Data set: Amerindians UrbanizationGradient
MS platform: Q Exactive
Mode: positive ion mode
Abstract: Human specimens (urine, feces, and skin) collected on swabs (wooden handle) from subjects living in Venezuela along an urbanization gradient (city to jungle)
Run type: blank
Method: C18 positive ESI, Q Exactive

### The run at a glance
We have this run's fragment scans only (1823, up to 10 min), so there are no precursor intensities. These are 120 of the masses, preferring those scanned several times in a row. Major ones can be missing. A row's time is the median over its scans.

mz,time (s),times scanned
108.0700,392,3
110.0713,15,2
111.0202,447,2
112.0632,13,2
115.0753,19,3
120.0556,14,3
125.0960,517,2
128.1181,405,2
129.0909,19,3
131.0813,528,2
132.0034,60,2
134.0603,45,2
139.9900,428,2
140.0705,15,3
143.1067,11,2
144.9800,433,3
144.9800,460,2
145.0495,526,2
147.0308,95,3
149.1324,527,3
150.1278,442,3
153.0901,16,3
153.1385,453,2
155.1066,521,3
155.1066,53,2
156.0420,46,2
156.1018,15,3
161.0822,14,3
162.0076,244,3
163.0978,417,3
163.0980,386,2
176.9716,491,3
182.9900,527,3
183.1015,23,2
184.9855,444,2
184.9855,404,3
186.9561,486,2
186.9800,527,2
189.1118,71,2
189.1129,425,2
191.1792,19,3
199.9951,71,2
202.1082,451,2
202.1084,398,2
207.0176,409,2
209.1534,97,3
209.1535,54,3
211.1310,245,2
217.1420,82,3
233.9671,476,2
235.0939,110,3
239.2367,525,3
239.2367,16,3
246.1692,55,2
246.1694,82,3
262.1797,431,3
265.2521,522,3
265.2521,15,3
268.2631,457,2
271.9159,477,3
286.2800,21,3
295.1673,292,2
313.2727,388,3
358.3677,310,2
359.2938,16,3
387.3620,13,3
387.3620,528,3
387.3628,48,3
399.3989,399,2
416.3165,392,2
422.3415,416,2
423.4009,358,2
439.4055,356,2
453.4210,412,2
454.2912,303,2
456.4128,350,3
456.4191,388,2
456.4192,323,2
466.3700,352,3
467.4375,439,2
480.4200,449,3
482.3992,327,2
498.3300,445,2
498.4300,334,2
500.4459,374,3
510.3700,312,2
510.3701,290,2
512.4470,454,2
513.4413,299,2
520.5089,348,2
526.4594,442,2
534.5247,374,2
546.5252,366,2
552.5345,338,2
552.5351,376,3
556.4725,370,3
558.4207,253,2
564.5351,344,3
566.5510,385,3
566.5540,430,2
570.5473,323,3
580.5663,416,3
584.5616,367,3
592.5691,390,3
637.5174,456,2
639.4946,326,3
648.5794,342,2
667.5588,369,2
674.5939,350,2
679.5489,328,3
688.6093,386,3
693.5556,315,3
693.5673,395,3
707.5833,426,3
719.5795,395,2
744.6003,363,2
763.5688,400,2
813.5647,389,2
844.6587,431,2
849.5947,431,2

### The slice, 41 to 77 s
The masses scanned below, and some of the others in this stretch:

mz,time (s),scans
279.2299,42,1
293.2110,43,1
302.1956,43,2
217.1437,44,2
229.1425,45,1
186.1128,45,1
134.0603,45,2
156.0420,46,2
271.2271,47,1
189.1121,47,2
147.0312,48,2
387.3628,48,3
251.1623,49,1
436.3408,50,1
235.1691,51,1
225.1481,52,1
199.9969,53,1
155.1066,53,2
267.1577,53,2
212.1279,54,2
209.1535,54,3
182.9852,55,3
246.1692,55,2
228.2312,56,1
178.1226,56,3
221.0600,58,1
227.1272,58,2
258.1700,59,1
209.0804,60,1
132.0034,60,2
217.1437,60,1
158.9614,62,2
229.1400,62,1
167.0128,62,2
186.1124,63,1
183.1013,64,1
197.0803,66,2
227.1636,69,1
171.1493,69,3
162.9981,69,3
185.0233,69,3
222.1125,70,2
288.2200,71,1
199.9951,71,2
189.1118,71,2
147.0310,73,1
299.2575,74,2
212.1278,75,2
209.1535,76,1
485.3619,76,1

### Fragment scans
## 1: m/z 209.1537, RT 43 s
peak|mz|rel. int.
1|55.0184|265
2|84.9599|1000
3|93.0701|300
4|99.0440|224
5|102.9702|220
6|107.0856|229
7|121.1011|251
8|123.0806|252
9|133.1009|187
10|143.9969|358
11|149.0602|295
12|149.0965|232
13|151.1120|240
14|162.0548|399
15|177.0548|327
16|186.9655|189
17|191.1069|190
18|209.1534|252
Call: Ion C13H21O2+, likely [M+H]+ of C13H20O2; structure open. Confidence 0.73.
Peak formulas, by exact mass: 55.0184 C3H3O+; 93.0701 C7H9+; 99.0440 C5H7O2+; 107.0856 C8H11+; 121.1011 C9H13+; 123.0806 C8H11O+; 133.1009 C10H13+; 149.0965 C10H13O+; 151.1120 C10H15O+; 209.1534 C13H21O2+ (precursor)

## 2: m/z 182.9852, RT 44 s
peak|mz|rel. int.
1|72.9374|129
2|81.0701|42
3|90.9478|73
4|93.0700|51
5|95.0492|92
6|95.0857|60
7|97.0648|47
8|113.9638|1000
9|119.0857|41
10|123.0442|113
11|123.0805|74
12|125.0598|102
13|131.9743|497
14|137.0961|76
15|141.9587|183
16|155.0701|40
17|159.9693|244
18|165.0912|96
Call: Likely iron adduct ion: FeC5H7N2O2+. This scan alone may not settle the call. Confidence 0.92.

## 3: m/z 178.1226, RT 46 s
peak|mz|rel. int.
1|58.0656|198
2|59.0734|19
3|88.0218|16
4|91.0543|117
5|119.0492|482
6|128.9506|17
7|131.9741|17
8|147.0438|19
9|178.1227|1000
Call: The ion is C11H16NO+. Confidence 1.00. Class: Benzene and substituted derivatives. Possibly formed in the source.
Peak formulas, by exact mass: 58.0656 C3H8N+; 91.0543 C7H7+; 119.0492 C8H7O+; 178.1227 C11H16NO+ (precursor)

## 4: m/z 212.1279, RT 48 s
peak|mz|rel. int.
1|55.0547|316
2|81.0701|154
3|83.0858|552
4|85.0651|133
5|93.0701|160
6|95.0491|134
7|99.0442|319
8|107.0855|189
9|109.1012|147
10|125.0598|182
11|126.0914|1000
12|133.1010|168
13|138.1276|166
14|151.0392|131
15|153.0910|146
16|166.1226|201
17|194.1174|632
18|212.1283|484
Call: The ion is C11H18NO3+. Confidence 1.00.
Peak formulas, by exact mass: 55.0547 C4H7+; 81.0701 C6H9+; 83.0858 C6H11+; 85.0651 C5H9O+; 93.0701 C7H9+; 95.0491 C6H7O+; 99.0442 C5H7O2+; 107.0855 C8H11+; 109.1012 C8H13+; 125.0598 C7H9O2+; 126.0914 C7H12NO+; 133.1010 C10H13+; 138.1276 C9H16N+; 153.0910 C9H13O2+; 166.1226 C10H16NO+; 194.1174 C11H16NO2+; 212.1283 C11H18NO3+ (precursor)

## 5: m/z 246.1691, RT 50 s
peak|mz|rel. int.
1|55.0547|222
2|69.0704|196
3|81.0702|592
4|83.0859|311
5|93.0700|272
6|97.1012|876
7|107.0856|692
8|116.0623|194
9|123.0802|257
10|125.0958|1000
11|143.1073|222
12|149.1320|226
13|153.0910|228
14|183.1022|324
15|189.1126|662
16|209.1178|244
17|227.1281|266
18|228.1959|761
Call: Ion C12H24NO4+, likely [M+NH4]+ of C12H20O4; structure open. Confidence 0.85.
Peak formulas, by exact mass: 55.0547 C4H7+; 69.0704 C5H9+; 81.0702 C6H9+; 83.0859 C6H11+; 93.0700 C7H9+; 97.1012 C7H13+; 107.0856 C8H11+; 116.0623 C9H8+•; 123.0802 C8H11O+; 125.0958 C8H13O+; 143.1073 C8H15O2+; 149.1320 C11H17+; 153.0910 C9H13O2+; 183.1022 C10H15O3+; 189.1126 C9H17O4+

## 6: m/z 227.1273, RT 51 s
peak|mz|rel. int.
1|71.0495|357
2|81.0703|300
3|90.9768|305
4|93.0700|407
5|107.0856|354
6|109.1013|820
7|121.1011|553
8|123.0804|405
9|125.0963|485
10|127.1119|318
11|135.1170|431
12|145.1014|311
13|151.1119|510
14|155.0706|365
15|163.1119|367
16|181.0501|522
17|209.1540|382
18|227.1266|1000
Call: Ion C12H19O4+, likely [M+H]+ of C12H18O4; structure open. Confidence 0.85.
Peak formulas, by exact mass: 71.0495 C4H7O+; 81.0703 C6H9+; 93.0700 C7H9+; 107.0856 C8H11+; 109.1013 C8H13+; 121.1011 C9H13+; 123.0804 C8H11O+; 125.0963 C8H13O+; 127.1119 C8H15O+; 135.1170 C10H15+; 145.1014 C11H13+; 151.1119 C10H15O+; 155.0706 C8H11O3+; 163.1119 C11H15O+; 227.1266 C12H19O4+ (precursor)

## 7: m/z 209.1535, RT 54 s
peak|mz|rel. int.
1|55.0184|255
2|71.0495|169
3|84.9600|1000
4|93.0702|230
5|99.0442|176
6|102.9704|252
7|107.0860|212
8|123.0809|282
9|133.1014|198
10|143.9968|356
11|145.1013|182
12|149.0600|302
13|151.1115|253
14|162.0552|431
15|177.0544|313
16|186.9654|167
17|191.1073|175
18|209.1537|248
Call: Ion C13H21O2+, likely [M+H]+ of C13H20O2; structure open. Confidence 0.75.
Peak formulas, by exact mass: 55.0184 C3H3O+; 71.0495 C4H7O+; 93.0702 C7H9+; 99.0442 C5H7O2+; 107.0860 C8H11+; 123.0809 C8H11O+; 133.1014 C10H13+; 145.1013 C11H13+; 151.1115 C10H15O+; 209.1537 C13H21O2+ (precursor)

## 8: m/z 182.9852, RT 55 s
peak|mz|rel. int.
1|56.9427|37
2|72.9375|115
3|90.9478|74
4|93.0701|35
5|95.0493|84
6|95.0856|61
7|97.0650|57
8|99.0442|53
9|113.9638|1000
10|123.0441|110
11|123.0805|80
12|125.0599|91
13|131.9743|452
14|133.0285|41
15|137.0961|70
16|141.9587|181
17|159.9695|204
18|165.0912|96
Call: Likely iron adduct ion: FeC5H7N2O2+. This scan alone may not settle the call. Confidence 0.92.

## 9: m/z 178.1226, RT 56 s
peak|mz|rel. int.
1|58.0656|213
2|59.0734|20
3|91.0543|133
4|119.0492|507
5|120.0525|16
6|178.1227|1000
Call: The ion is C11H16NO+. Confidence 1.00. Class: Benzene and substituted derivatives.
Peak formulas, by exact mass: 58.0656 C3H8N+; 91.0543 C7H7+; 119.0492 C8H7O+; 178.1227 C11H16NO+ (precursor)
Possible structures for C11H16NO [M]+ (probability): (3-formylphenyl)methyl-trimethylazanium, C[N+](C)(C)Cc1cccc(C=O)c1 (0.31); (2-formylphenyl)methyl-trimethylazanium, C[N+](C)(C)Cc1ccccc1C=O (0.27); trimethyl(phenacyl)azanium, C[N+](C)(C)CC(=O)c1ccccc1 (0.16); (4-formylphenyl)methyl-trimethylazanium, C[N+](C)(C)Cc1ccc(C=O)cc1 (0.04); none of these (0.22)

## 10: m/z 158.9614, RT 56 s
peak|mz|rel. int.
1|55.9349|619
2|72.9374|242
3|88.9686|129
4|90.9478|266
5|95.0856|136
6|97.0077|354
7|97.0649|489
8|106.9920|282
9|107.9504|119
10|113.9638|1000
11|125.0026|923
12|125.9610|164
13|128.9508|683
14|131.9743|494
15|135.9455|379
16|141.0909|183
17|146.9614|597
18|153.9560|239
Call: Likely salt cluster ion. Confidence 0.80.

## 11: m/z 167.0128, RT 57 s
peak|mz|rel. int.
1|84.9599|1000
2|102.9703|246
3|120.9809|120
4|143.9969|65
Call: Likely inorganic or metal-containing ion. Confidence 0.80.

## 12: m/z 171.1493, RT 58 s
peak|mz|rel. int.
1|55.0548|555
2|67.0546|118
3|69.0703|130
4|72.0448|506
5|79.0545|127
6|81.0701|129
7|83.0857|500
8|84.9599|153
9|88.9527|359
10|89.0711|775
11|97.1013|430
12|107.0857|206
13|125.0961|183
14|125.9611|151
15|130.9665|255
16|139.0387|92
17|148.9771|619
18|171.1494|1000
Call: Ion C9H19N2O+, likely [M+H]+ of C9H18N2O; structure open. Confidence 0.87.
Peak formulas, by exact mass: 55.0548 C4H7+; 67.0546 C5H7+; 69.0703 C5H9+; 72.0448 C3H6NO+; 79.0545 C6H7+; 81.0701 C6H9+; 83.0857 C6H11+; 89.0711 C3H9N2O+; 97.1013 C7H13+; 107.0857 C8H11+; 125.0961 C8H13O+; 171.1494 C9H19N2O+ (precursor)
Possible structures for C9H18N2O [M+H]+ (probability): 3-Cyclohexyl-1,1-dimethylurea, CN(C)C(=O)NC1CCCCC1 (0.11); none of these (0.89)

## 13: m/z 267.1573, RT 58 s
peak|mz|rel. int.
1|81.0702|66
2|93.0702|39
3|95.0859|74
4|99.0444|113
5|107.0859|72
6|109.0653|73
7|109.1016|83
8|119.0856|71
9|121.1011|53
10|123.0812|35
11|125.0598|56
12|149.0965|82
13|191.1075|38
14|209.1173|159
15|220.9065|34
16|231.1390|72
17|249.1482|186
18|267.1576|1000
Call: The ion is C15H23O4+. Confidence 1.00.
Peak formulas, by exact mass: 81.0702 C6H9+; 93.0702 C7H9+; 95.0859 C7H11+; 99.0444 C5H7O2+; 107.0859 C8H11+; 109.0653 C7H9O+; 109.1016 C8H13+; 119.0856 C9H11+; 121.1011 C9H13+; 123.0812 C8H11O+; 125.0598 C7H9O2+; 149.0965 C10H13O+; 191.1075 C12H15O2+; 209.1173 C12H17O3+; 231.1390 C15H19O2+; 249.1482 C15H21O3+; 267.1576 C15H23O4+ (precursor)

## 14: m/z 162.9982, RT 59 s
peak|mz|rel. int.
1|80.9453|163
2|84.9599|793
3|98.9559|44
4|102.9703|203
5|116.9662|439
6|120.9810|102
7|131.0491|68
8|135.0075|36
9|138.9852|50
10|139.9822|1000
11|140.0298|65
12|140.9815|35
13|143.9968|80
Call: Likely inorganic or metal-containing ion. This scan alone may not settle the call. Confidence 0.74.

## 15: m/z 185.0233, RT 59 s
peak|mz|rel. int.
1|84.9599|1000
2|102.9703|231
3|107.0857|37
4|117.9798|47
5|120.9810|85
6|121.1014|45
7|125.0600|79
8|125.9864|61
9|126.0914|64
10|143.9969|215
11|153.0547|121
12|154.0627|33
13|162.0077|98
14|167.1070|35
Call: Likely calcium adduct ion: CaC6H8N3Na+. Confidence 0.73.

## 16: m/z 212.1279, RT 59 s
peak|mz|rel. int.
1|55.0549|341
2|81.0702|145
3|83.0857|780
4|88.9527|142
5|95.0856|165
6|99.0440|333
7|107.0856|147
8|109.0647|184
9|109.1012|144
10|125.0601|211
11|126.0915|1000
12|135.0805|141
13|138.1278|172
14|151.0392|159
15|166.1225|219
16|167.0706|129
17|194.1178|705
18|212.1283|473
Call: The ion is C11H18NO3+. Confidence 1.00.
Peak formulas, by exact mass: 55.0549 C4H7+; 81.0702 C6H9+; 83.0857 C6H11+; 95.0856 C7H11+; 99.0440 C5H7O2+; 107.0856 C8H11+; 109.0647 C7H9O+; 109.1012 C8H13+; 125.0601 C7H9O2+; 126.0915 C7H12NO+; 135.0805 C9H11O+; 138.1278 C9H16N+; 166.1225 C10H16NO+; 167.0706 C9H11O3+; 194.1178 C11H16NO2+; 212.1283 C11H18NO3+ (precursor)

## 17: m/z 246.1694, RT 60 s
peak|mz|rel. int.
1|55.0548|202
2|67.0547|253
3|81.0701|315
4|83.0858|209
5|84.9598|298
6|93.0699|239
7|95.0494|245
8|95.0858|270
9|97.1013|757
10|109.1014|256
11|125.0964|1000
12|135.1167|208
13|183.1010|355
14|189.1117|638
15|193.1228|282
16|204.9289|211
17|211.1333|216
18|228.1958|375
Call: Ion C12H24NO4+, likely [M+NH4]+ of C12H20O4; structure open. Confidence 0.91.
Peak formulas, by exact mass: 55.0548 C4H7+; 67.0547 C5H7+; 81.0701 C6H9+; 83.0858 C6H11+; 93.0699 C7H9+; 95.0494 C6H7O+; 95.0858 C7H11+; 97.1013 C7H13+; 109.1014 C8H13+; 125.0964 C8H13O+; 135.1167 C10H15+; 183.1010 C10H15O3+; 189.1117 C9H17O4+; 193.1228 C12H17O2+; 211.1333 C12H19O3+
Possible structures for C12H20O4 [M+NH4]+ (probability): 9-oxo-9-prop-2-enoxynonanoic acid, C=CCOC(=O)CCCCCCCC(=O)O (in silico) (0.13); 1,5-dioxacyclotetradecane-6,14-dione, O=C1CCCCCCCC(=O)OCCCO1 (0.03); none of these (0.84)

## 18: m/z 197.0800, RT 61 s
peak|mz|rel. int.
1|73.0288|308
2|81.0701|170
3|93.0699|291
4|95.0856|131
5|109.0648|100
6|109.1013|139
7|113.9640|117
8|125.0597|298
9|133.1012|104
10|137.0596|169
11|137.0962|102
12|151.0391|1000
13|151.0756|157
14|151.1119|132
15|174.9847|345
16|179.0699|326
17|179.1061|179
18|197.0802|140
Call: Ion C10H13O4+, likely [M+H]+ of C10H12O4; structure open. Confidence 0.96. Class: Organooxygen compounds.
Peak formulas, by exact mass: 73.0288 C3H5O2+; 81.0701 C6H9+; 93.0699 C7H9+; 95.0856 C7H11+; 109.0648 C7H9O+; 109.1013 C8H13+; 125.0597 C7H9O2+; 137.0596 C8H9O2+; 151.0391 C8H7O3+; 151.0756 C9H11O2+; 179.0699 C10H11O3+; 197.0802 C10H13O4+ (precursor)
Possible structures for C10H12O4 [M+H]+ (probability): beta-Hydroxypropiovanillone, COc1cc(C(=O)CCO)ccc1O (0.10); none of these (0.90)

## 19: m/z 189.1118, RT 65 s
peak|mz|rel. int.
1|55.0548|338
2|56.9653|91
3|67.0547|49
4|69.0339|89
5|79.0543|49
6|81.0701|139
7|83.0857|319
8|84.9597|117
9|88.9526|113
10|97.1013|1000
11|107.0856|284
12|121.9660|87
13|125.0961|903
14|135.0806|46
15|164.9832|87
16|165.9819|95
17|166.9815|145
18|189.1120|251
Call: The ion is C9H17O4+. Confidence 1.00.
Peak formulas, by exact mass: 55.0548 C4H7+; 67.0547 C5H7+; 69.0339 C4H5O+; 79.0543 C6H7+; 81.0701 C6H9+; 83.0857 C6H11+; 97.1013 C7H13+; 107.0856 C8H11+; 125.0961 C8H13O+; 135.0806 C9H11O+; 189.1120 C9H17O4+ (precursor)

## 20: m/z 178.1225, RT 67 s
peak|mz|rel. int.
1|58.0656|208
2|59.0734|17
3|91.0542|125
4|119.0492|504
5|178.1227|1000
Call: The ion is C11H16NO+. Confidence 1.00. Class: Benzene and substituted derivatives. Possibly formed in the source.
Peak formulas, by exact mass: 58.0656 C3H8N+; 91.0542 C7H7+; 119.0492 C8H7O+; 178.1227 C11H16NO+ (precursor)

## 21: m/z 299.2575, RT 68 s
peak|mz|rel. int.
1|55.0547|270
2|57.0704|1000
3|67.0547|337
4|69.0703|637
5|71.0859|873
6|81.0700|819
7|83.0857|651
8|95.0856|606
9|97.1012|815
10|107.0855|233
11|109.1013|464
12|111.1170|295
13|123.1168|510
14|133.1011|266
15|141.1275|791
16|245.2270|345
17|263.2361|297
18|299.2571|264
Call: Ion C18H35O3+, likely [M+H]+ of C18H34O3; structure open. Confidence 0.83.
Peak formulas, by exact mass: 55.0547 C4H7+; 57.0704 C4H9+; 67.0547 C5H7+; 69.0703 C5H9+; 71.0859 C5H11+; 81.0700 C6H9+; 83.0857 C6H11+; 95.0856 C7H11+; 97.1012 C7H13+; 107.0855 C8H11+; 109.1013 C8H13+; 111.1170 C8H15+; 123.1168 C9H15+; 133.1011 C10H13+; 141.1275 C9H17O+; 245.2270 C18H29+; 263.2361 C18H31O+; 299.2571 C18H35O3+ (precursor)
Possible structures for C18H34O3 [M+H]+ (probability): 9-Oxooctadecanoic acid, CCCCCCCCCC(=O)CCCCCCCC(=O)O (0.46); 10-Oxooctadecanoic acid, CCCCCCCCC(=O)CCCCCCCCC(=O)O (0.05); FA 18:1+1O, CCCCCCCCC1OC1CCCCCCCC(=O)O (0.04); none of these (0.45)

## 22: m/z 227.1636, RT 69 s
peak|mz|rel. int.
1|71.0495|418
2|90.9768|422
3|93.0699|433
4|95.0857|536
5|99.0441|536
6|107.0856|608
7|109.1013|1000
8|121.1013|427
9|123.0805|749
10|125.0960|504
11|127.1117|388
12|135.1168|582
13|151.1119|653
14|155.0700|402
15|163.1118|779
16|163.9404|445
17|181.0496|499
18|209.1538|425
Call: The ion is C13H23O3+. Confidence 1.00.
Peak formulas, by exact mass: 71.0495 C4H7O+; 93.0699 C7H9+; 95.0857 C7H11+; 99.0441 C5H7O2+; 107.0856 C8H11+; 109.1013 C8H13+; 121.1013 C9H13+; 123.0805 C8H11O+; 125.0960 C8H13O+; 127.1117 C8H15O+; 135.1168 C10H15+; 151.1119 C10H15O+; 155.0700 C8H11O3+; 163.1118 C11H15O+; 209.1538 C13H21O2+

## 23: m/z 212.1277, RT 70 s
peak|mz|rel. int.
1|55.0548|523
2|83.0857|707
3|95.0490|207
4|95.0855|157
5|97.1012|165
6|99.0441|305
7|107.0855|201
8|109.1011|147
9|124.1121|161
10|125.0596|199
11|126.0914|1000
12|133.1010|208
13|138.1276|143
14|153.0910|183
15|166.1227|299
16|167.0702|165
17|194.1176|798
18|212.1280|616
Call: The ion is C11H18NO3+. Confidence 1.00.
Peak formulas, by exact mass: 55.0548 C4H7+; 83.0857 C6H11+; 95.0490 C6H7O+; 95.0855 C7H11+; 97.1012 C7H13+; 99.0441 C5H7O2+; 107.0855 C8H11+; 109.1011 C8H13+; 124.1121 C8H14N+; 125.0596 C7H9O2+; 126.0914 C7H12NO+; 133.1010 C10H13+; 138.1276 C9H16N+; 153.0910 C9H13O2+; 166.1227 C10H16NO+; 167.0702 C9H11O3+; 194.1176 C11H16NO2+; 212.1280 C11H18NO3+ (precursor)

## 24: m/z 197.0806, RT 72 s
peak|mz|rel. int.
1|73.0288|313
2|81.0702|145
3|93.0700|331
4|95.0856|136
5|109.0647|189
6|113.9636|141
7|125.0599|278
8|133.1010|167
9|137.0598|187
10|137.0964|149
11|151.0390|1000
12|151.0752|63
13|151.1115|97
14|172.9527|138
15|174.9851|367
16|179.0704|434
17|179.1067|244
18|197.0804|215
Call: Ion C10H13O4+, likely [M+H]+ of C10H12O4; structure open. Confidence 0.96. Class: Organooxygen compounds.
Peak formulas, by exact mass: 73.0288 C3H5O2+; 81.0702 C6H9+; 93.0700 C7H9+; 95.0856 C7H11+; 109.0647 C7H9O+; 125.0599 C7H9O2+; 137.0598 C8H9O2+; 151.0390 C8H7O3+; 151.0752 C9H11O2+; 179.0704 C10H11O3+; 197.0804 C10H13O4+ (precursor)
Possible structures for C10H12O4 [M+H]+ (probability): beta-Hydroxypropiovanillone, COc1cc(C(=O)CCO)ccc1O (0.10); none of these (0.90)

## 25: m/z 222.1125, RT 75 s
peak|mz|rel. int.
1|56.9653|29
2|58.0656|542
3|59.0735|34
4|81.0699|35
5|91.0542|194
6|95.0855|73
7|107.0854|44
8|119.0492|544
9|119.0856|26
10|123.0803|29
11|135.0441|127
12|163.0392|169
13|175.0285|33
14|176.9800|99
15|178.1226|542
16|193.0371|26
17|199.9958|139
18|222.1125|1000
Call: The ion is C12H16NO3+. Confidence 1.00.
Peak formulas, by exact mass: 58.0656 C3H8N+; 81.0699 C6H9+; 91.0542 C7H7+; 95.0855 C7H11+; 107.0854 C8H11+; 119.0492 C8H7O+; 119.0856 C9H11+; 123.0803 C8H11O+; 135.0441 C8H7O2+; 163.0392 C9H7O3+; 178.1226 C11H16NO+; 222.1125 C12H16NO3+ (precursor)
Possible structures for C12H16NO3 [M]+ (probability): C[N+](C)(C)CC(=O)c1ccc(C(=O)O)cc1 (in silico) (0.10); C[N+](C)(C)C(C(=O)O)C(=O)c1ccccc1 (in silico) (0.10); none of these (0.80)

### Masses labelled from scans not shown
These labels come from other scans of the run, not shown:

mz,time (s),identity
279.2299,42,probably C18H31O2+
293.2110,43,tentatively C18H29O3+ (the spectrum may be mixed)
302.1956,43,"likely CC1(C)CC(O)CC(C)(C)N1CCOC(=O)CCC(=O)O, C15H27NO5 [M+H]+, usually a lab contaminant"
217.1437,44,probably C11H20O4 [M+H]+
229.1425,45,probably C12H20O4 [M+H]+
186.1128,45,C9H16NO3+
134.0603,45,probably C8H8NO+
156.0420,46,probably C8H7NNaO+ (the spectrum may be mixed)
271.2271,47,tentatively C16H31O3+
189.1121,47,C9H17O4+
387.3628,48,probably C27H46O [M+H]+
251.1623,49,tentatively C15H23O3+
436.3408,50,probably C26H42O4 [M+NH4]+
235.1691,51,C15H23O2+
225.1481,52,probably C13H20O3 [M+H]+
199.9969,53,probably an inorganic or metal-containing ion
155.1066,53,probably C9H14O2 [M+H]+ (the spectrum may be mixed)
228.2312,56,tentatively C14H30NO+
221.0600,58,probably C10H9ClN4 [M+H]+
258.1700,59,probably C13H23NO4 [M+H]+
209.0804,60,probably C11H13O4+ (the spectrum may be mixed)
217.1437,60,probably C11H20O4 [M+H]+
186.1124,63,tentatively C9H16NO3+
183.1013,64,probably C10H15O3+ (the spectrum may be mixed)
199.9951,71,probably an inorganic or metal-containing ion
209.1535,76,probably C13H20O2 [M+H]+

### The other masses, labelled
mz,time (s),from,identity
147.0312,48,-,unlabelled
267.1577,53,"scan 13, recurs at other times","C15H23O4+ (perhaps background, or a peak's tail)"
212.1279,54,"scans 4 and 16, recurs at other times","C11H18NO3+ (perhaps background, or a peak's tail)"
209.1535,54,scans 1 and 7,probably C13H20O2 [M+H]+
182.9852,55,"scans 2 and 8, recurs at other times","probably an iron adduct ion (perhaps background, or a peak's tail)"
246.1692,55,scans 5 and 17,probably C12H20O4 [M+NH4]+
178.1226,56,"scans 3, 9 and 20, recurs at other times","C11H16NO+ (perhaps background, or a peak's tail)"
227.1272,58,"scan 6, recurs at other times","probably C12H18O4 [M+H]+ (perhaps background, or a peak's tail)"
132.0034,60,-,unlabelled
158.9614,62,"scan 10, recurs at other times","probably a salt cluster ion (perhaps background, or a peak's tail)"
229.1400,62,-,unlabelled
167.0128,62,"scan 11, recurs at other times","probably an inorganic or metal-containing ion (perhaps background, or a peak's tail)"
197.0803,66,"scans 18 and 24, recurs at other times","probably C10H12O4 [M+H]+ (perhaps background, or a peak's tail)"
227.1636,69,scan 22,C13H23O3+
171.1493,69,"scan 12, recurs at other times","probably C9H18N2O [M+H]+ (perhaps background, or a peak's tail)"
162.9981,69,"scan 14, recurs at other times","probably an inorganic or metal-containing ion (perhaps background, or a peak's tail)"
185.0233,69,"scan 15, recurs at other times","probably a calcium adduct ion (perhaps background, or a peak's tail)"
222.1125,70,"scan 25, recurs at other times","C12H16NO3+ (perhaps background, or a peak's tail)"
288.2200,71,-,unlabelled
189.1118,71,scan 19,C9H17O4+
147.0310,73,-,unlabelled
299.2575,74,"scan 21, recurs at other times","probably C18H34O3 [M+H]+ (perhaps background, or a peak's tail)"
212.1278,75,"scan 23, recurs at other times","C11H18NO3+ (perhaps background, or a peak's tail)"
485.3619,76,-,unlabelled